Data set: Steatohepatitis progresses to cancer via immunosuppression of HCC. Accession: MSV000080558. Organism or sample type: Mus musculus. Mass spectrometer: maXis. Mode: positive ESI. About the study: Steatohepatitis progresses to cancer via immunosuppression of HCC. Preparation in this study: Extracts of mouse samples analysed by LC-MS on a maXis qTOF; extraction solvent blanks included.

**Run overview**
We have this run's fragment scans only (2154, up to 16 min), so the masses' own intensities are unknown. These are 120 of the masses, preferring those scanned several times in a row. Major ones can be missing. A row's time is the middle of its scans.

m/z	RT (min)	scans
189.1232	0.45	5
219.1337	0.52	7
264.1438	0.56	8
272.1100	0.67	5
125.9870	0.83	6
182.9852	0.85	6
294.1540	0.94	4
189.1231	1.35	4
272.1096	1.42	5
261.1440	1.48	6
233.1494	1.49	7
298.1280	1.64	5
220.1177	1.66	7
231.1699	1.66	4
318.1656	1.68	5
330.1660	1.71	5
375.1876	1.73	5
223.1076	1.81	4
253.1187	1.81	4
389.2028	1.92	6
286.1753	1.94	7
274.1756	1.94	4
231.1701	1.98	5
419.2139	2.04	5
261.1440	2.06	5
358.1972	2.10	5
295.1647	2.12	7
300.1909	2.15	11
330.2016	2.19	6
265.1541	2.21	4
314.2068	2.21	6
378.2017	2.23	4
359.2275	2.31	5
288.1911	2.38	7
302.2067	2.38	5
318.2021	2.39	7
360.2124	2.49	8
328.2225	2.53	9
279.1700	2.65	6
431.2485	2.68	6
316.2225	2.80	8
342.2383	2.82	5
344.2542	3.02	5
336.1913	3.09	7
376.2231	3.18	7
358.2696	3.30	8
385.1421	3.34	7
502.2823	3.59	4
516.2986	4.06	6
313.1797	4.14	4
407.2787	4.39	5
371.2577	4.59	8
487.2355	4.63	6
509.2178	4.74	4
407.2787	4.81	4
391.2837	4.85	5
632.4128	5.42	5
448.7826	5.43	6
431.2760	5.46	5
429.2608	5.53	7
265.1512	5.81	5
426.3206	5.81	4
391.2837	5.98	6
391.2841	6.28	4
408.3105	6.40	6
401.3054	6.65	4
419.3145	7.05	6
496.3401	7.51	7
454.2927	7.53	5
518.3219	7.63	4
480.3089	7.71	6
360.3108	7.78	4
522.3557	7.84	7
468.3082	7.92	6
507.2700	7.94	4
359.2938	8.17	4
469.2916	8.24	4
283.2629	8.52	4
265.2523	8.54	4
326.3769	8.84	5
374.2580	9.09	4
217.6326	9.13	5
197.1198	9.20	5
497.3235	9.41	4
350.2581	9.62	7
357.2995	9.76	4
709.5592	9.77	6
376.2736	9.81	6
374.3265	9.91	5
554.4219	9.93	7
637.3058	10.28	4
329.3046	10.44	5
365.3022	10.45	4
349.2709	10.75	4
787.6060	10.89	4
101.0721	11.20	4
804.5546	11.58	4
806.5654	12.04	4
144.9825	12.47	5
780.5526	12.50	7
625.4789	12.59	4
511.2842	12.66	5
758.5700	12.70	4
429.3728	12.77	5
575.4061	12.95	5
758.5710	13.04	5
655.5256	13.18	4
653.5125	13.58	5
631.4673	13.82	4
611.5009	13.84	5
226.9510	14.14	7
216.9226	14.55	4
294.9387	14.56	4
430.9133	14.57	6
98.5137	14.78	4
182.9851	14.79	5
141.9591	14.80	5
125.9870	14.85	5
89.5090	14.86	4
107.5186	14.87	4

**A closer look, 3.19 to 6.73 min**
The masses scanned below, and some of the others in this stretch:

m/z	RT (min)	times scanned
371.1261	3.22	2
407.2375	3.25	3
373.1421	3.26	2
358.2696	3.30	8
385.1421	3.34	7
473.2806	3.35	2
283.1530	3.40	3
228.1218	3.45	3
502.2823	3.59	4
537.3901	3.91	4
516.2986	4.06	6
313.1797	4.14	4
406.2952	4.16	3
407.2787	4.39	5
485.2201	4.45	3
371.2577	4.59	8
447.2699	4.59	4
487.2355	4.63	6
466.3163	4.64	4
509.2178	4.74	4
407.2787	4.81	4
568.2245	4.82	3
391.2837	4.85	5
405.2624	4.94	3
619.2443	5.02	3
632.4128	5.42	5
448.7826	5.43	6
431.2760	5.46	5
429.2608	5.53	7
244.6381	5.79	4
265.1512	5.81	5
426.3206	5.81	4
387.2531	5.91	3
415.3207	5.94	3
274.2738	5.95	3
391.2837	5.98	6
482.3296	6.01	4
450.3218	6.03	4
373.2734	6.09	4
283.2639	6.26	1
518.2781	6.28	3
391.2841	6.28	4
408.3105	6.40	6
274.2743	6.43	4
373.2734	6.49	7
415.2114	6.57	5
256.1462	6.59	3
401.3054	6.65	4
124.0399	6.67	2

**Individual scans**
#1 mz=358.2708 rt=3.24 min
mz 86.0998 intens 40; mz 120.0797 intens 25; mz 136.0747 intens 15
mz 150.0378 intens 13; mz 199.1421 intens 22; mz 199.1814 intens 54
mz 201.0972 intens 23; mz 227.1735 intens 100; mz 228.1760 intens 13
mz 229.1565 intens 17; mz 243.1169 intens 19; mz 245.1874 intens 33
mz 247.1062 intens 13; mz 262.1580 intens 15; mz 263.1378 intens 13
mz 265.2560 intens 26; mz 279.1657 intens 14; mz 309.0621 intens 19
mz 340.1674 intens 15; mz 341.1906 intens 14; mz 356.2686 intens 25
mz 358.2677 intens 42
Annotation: The ion is C18H36N3O4+. This scan alone may not settle the call.

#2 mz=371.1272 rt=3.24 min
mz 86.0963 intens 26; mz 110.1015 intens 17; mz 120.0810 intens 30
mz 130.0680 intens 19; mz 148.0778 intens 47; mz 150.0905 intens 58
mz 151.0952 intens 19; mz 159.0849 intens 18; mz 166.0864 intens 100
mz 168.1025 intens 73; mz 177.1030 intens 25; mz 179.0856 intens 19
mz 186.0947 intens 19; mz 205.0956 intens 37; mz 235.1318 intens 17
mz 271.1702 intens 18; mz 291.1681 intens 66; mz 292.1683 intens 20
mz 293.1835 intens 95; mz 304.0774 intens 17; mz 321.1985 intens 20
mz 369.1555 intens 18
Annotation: Small ions: 120.0810 C8H10N+, 86.0963 C5H12N+.

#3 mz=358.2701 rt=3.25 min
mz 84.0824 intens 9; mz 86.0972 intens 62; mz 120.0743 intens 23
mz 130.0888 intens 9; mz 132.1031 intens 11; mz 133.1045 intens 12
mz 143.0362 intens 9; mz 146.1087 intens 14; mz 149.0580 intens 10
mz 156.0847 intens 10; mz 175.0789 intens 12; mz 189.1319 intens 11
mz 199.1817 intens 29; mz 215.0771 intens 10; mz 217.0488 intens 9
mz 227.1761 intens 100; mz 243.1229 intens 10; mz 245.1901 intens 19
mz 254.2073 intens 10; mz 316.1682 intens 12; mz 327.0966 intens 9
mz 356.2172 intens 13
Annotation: Likely formula C18H35N3O4 ([M+H]+, ion C18H36N3O4+). This scan alone may not settle the call. Estimated probability 0.92.
Peak formulas, by exact mass:
  245.1901: C17H25O+
  227.1761: C12H23N2O2+
  199.1817: C11H23N2O+
  146.1087: C11H14+•
  132.1031: C6H14NO2+
  86.0972: C5H12N+

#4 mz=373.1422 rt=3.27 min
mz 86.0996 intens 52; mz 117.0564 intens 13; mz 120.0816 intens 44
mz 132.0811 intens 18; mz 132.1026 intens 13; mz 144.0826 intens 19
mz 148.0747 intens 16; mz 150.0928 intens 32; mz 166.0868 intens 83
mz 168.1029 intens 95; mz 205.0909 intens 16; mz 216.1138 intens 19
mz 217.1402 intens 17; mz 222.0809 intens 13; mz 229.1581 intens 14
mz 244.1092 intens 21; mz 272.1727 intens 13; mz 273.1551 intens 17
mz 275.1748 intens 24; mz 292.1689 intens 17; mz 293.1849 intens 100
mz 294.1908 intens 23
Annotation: Small ions: 168.1029 C9H14NO2+, 132.1026 C6H14NO2+, 132.0811 C9H10N+, 120.0816 C8H10N+.

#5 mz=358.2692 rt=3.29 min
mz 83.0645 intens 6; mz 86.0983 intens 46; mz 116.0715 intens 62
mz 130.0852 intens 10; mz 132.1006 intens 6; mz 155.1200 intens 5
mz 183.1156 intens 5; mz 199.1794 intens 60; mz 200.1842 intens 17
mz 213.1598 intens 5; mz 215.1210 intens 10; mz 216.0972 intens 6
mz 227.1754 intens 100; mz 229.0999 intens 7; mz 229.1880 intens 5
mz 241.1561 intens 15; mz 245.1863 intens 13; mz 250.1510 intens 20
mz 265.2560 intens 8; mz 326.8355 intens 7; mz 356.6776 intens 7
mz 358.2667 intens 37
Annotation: The ion is C18H36N3O4+. This scan alone may not settle the call. Estimated probability 0.91.
Possible structures for C18H35N3O4 [M+H]+ (probability):
  Leu-leu-leu, CC(C)CC(N)C(=O)NC(CC(C)C)C(=O)NC(CC(C)C)C(=O)O, p=0.12
  Ile-Ile-Ile, CCC(C)C(N)C(=O)NC(C(=O)NC(C(=O)O)C(C)CC)C(C)CC, p=0.10
  Leu-Ile-Ile, CCC(C)C(NC(=O)C(NC(=O)C(N)CC(C)C)C(C)CC)C(=O)O, p=0.05
  Leu-Leu-Ile, CCC(C)C(NC(=O)C(CC(C)C)NC(=O)C(N)CC(C)C)C(=O)O, p=0.04
  Ile-Ile-Leu, CCC(C)C(N)C(=O)NC(C(=O)NC(CC(C)C)C(=O)O)C(C)CC, p=0.03
  none of these, p=0.66
Peak formulas, by exact mass:
  245.1863: C12H25N2O3+
  241.1561: C12H21N2O3+
  227.1754: C12H23N2O2+
  213.1598: C11H21N2O2+
  116.0715: C5H10NO2+

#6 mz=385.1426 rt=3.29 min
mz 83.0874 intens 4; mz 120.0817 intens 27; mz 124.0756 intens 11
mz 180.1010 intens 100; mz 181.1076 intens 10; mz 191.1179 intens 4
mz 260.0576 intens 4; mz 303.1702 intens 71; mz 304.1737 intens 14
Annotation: Tentative composition C17H25N2O6S+. This scan alone may not settle the call. Estimated probability 0.75.
Peak formulas, by exact mass:
  303.1702: C17H23N2O3+
  191.1179: C11H15N2O+
  181.1076: C7H17O5+
  124.0756: C7H10NO+
  120.0817: C8H10N+

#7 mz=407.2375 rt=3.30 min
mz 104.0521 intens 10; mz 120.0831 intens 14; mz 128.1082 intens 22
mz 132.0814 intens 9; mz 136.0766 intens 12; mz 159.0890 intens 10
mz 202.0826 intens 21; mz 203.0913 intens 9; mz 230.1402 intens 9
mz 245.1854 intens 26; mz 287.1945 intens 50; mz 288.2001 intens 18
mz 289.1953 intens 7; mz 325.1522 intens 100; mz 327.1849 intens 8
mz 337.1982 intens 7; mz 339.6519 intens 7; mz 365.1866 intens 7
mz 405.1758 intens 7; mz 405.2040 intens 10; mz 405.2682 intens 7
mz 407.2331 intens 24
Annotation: Mass differences fit C6H10O5 to 245.1854. Small ions: 136.0766 C8H10NO+, 132.0814 C9H10N+.

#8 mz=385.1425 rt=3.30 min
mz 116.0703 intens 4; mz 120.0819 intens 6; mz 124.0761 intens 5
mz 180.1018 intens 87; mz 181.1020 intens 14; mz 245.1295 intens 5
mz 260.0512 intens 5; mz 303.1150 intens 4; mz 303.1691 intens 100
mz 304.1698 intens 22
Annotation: Tentative composition C17H25N2O6S+. This scan alone may not settle the call.

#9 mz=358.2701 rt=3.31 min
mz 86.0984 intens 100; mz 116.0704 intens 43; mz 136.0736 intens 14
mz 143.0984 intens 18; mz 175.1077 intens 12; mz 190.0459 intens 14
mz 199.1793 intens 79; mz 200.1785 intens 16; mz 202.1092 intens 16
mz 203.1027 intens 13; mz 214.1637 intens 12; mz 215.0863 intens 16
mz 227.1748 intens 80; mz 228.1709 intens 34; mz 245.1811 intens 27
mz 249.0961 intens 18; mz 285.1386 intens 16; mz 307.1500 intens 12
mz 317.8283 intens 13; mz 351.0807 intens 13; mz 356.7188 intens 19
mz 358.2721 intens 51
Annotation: The ion is C18H36N3O4+. This scan alone may not settle the call.

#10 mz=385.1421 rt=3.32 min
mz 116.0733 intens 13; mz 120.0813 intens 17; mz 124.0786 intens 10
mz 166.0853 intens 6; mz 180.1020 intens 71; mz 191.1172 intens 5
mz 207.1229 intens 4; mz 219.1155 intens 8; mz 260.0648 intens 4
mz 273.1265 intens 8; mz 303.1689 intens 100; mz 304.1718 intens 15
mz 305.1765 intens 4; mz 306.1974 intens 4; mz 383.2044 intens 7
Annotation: Tentative composition C17H25N2O6S+. This scan alone may not settle the call.

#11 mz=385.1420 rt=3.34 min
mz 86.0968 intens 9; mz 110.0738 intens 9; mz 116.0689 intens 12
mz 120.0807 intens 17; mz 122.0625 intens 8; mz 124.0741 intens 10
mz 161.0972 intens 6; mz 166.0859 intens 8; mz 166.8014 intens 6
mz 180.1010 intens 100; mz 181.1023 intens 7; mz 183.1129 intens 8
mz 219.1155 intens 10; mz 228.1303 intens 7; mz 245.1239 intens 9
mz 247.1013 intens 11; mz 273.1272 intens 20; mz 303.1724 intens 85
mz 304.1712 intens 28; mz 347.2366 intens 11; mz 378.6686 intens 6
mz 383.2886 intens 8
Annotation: Tentative composition C17H25N2O6S+. This scan alone may not settle the call.

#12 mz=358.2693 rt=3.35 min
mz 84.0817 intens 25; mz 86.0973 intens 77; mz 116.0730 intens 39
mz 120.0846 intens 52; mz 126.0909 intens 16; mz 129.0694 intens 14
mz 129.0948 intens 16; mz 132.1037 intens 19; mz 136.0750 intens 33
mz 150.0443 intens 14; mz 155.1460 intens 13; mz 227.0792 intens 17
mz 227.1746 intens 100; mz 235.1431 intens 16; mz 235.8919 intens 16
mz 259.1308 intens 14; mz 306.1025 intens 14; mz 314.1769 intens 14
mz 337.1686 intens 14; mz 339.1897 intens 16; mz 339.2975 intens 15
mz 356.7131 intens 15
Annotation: The ion is C18H36N3O4+. This scan alone may not settle the call. Some main peaks are unassigned, so the spectrum may be mixed.

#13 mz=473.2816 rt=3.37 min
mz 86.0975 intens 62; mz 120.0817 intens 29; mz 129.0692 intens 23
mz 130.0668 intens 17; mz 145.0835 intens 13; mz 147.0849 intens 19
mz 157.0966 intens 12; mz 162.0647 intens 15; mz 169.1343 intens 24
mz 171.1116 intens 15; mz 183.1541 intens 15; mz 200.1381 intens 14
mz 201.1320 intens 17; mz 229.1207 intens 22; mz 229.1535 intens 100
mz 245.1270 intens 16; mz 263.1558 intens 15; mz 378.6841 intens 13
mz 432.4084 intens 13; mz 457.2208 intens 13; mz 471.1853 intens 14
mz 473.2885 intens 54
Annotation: Small ions: 169.1343 C9H17N2O+, 120.0817 C8H10N+.

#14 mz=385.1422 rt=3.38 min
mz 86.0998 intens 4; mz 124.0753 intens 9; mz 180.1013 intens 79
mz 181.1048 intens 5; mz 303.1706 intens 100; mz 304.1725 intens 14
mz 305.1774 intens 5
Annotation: Tentative composition C17H25N2O6S+. This scan alone may not settle the call. Estimated probability 0.75.
Peak formulas, by exact mass:
  303.1706: C17H23N2O3+
  124.0753: C7H10NO+

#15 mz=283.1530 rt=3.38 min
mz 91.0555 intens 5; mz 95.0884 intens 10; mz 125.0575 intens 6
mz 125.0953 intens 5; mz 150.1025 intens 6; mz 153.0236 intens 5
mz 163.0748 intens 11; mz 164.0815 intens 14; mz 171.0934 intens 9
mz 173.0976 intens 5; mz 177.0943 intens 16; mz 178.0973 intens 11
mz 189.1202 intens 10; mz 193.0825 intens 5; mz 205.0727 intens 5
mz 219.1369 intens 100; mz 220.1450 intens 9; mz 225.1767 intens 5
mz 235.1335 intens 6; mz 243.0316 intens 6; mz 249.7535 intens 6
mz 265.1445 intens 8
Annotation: Tentative composition C15H23O5+.

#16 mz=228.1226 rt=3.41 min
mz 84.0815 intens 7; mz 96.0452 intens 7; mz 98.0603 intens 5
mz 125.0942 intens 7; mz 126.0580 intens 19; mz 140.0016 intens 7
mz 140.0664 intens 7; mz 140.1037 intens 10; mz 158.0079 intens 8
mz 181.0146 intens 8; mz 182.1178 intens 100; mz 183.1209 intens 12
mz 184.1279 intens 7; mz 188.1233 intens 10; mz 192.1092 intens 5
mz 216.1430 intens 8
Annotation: Likely formula C11H17NO4 ([M+H]+, ion C11H18NO4+). This scan alone may not settle the call. Estimated probability 0.72.
Peak formulas, by exact mass:
  182.1178: C10H16NO2+
  98.0603: C5H8NO+
  96.0452: C5H6NO+
  84.0815: C5H10N+

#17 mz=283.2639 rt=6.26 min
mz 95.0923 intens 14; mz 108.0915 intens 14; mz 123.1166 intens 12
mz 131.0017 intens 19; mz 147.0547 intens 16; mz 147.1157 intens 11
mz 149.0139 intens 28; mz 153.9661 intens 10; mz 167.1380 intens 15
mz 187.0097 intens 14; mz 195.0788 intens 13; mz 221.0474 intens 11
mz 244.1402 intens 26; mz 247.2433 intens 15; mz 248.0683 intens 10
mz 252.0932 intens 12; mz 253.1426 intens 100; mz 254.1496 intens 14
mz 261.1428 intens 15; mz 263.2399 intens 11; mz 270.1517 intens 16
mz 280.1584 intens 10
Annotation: Mass differences fit 2 H2O to 247.2433. Small ions: 123.1166 C9H15+.

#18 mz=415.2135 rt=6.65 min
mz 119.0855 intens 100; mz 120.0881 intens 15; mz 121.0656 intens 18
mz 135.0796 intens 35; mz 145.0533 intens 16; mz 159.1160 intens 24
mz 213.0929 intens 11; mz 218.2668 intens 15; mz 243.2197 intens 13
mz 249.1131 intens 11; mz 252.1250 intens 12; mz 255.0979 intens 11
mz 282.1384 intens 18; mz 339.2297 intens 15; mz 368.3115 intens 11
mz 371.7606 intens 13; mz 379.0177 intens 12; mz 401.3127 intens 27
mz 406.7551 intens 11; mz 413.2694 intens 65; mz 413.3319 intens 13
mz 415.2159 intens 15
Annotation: Small ions: 121.0656 C8H9O+, 119.0855 C9H11+.

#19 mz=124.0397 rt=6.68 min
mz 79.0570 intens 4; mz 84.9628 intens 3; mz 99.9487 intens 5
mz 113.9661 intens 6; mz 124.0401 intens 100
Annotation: Tentative composition C6H6NO2+. This scan alone may not settle the call.

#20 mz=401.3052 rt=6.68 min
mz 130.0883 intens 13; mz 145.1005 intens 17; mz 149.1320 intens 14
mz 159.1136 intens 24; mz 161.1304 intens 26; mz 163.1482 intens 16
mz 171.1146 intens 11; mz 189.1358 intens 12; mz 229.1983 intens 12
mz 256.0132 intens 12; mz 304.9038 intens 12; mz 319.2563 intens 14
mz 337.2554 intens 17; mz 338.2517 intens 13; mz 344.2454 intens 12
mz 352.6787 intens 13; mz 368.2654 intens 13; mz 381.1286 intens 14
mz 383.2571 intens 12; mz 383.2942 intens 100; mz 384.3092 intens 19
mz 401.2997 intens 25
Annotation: Tentative composition C26H41O3+. Some main peaks are unassigned, so the spectrum may be mixed.

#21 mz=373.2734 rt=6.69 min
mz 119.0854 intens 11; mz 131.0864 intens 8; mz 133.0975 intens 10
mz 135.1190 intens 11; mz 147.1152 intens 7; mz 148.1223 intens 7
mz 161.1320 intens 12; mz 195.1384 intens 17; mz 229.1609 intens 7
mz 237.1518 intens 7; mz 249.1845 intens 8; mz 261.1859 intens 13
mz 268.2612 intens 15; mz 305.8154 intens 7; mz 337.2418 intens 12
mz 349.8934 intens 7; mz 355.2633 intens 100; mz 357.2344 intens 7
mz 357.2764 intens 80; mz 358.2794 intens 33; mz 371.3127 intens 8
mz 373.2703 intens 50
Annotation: Mass differences fit H2O to 355.2633. Small ions: 133.0975 C5H13N2O2+, 131.0864 C10H11+, 119.0854 C9H11+.

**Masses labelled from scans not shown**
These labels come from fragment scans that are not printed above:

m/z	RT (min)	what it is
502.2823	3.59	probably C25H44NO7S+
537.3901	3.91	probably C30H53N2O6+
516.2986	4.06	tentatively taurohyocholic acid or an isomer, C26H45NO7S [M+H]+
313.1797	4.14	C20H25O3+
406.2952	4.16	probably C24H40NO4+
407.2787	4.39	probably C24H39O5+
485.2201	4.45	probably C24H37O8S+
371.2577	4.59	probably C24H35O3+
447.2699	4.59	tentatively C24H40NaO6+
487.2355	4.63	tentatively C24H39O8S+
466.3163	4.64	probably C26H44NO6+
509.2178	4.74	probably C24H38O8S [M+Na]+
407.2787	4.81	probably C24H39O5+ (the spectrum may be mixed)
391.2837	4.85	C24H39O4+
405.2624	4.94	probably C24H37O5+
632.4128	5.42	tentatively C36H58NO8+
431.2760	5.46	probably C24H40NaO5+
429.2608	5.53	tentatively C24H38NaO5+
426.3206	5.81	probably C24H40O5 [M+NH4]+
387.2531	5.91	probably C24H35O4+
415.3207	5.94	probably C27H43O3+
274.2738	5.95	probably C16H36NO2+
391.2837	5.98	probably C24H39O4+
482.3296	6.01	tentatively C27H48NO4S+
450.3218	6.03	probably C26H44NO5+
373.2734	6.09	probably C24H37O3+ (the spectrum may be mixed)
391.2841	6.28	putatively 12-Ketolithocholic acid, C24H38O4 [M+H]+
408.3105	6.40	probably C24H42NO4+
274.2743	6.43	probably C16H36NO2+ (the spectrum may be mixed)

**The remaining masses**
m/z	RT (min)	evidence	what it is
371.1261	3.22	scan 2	unknown
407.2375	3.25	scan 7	unknown
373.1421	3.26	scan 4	unknown
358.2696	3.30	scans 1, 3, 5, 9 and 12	probably C18H35N3O4 [M+H]+
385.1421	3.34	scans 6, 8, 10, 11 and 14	tentatively C17H25N2O6S+
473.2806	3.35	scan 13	unknown
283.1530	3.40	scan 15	tentatively C15H23O5+
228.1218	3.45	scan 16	probably C11H17NO4 [M+H]+
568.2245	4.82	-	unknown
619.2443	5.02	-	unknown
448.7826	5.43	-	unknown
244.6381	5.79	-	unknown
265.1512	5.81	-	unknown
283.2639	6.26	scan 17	unknown
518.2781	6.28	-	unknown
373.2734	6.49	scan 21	unknown
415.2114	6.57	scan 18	unknown
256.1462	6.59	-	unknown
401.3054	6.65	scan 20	tentatively C26H41O3+ (the spectrum may be mixed)
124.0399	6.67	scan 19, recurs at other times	tentatively C6H6NO2+ (perhaps background, or a peak's tail)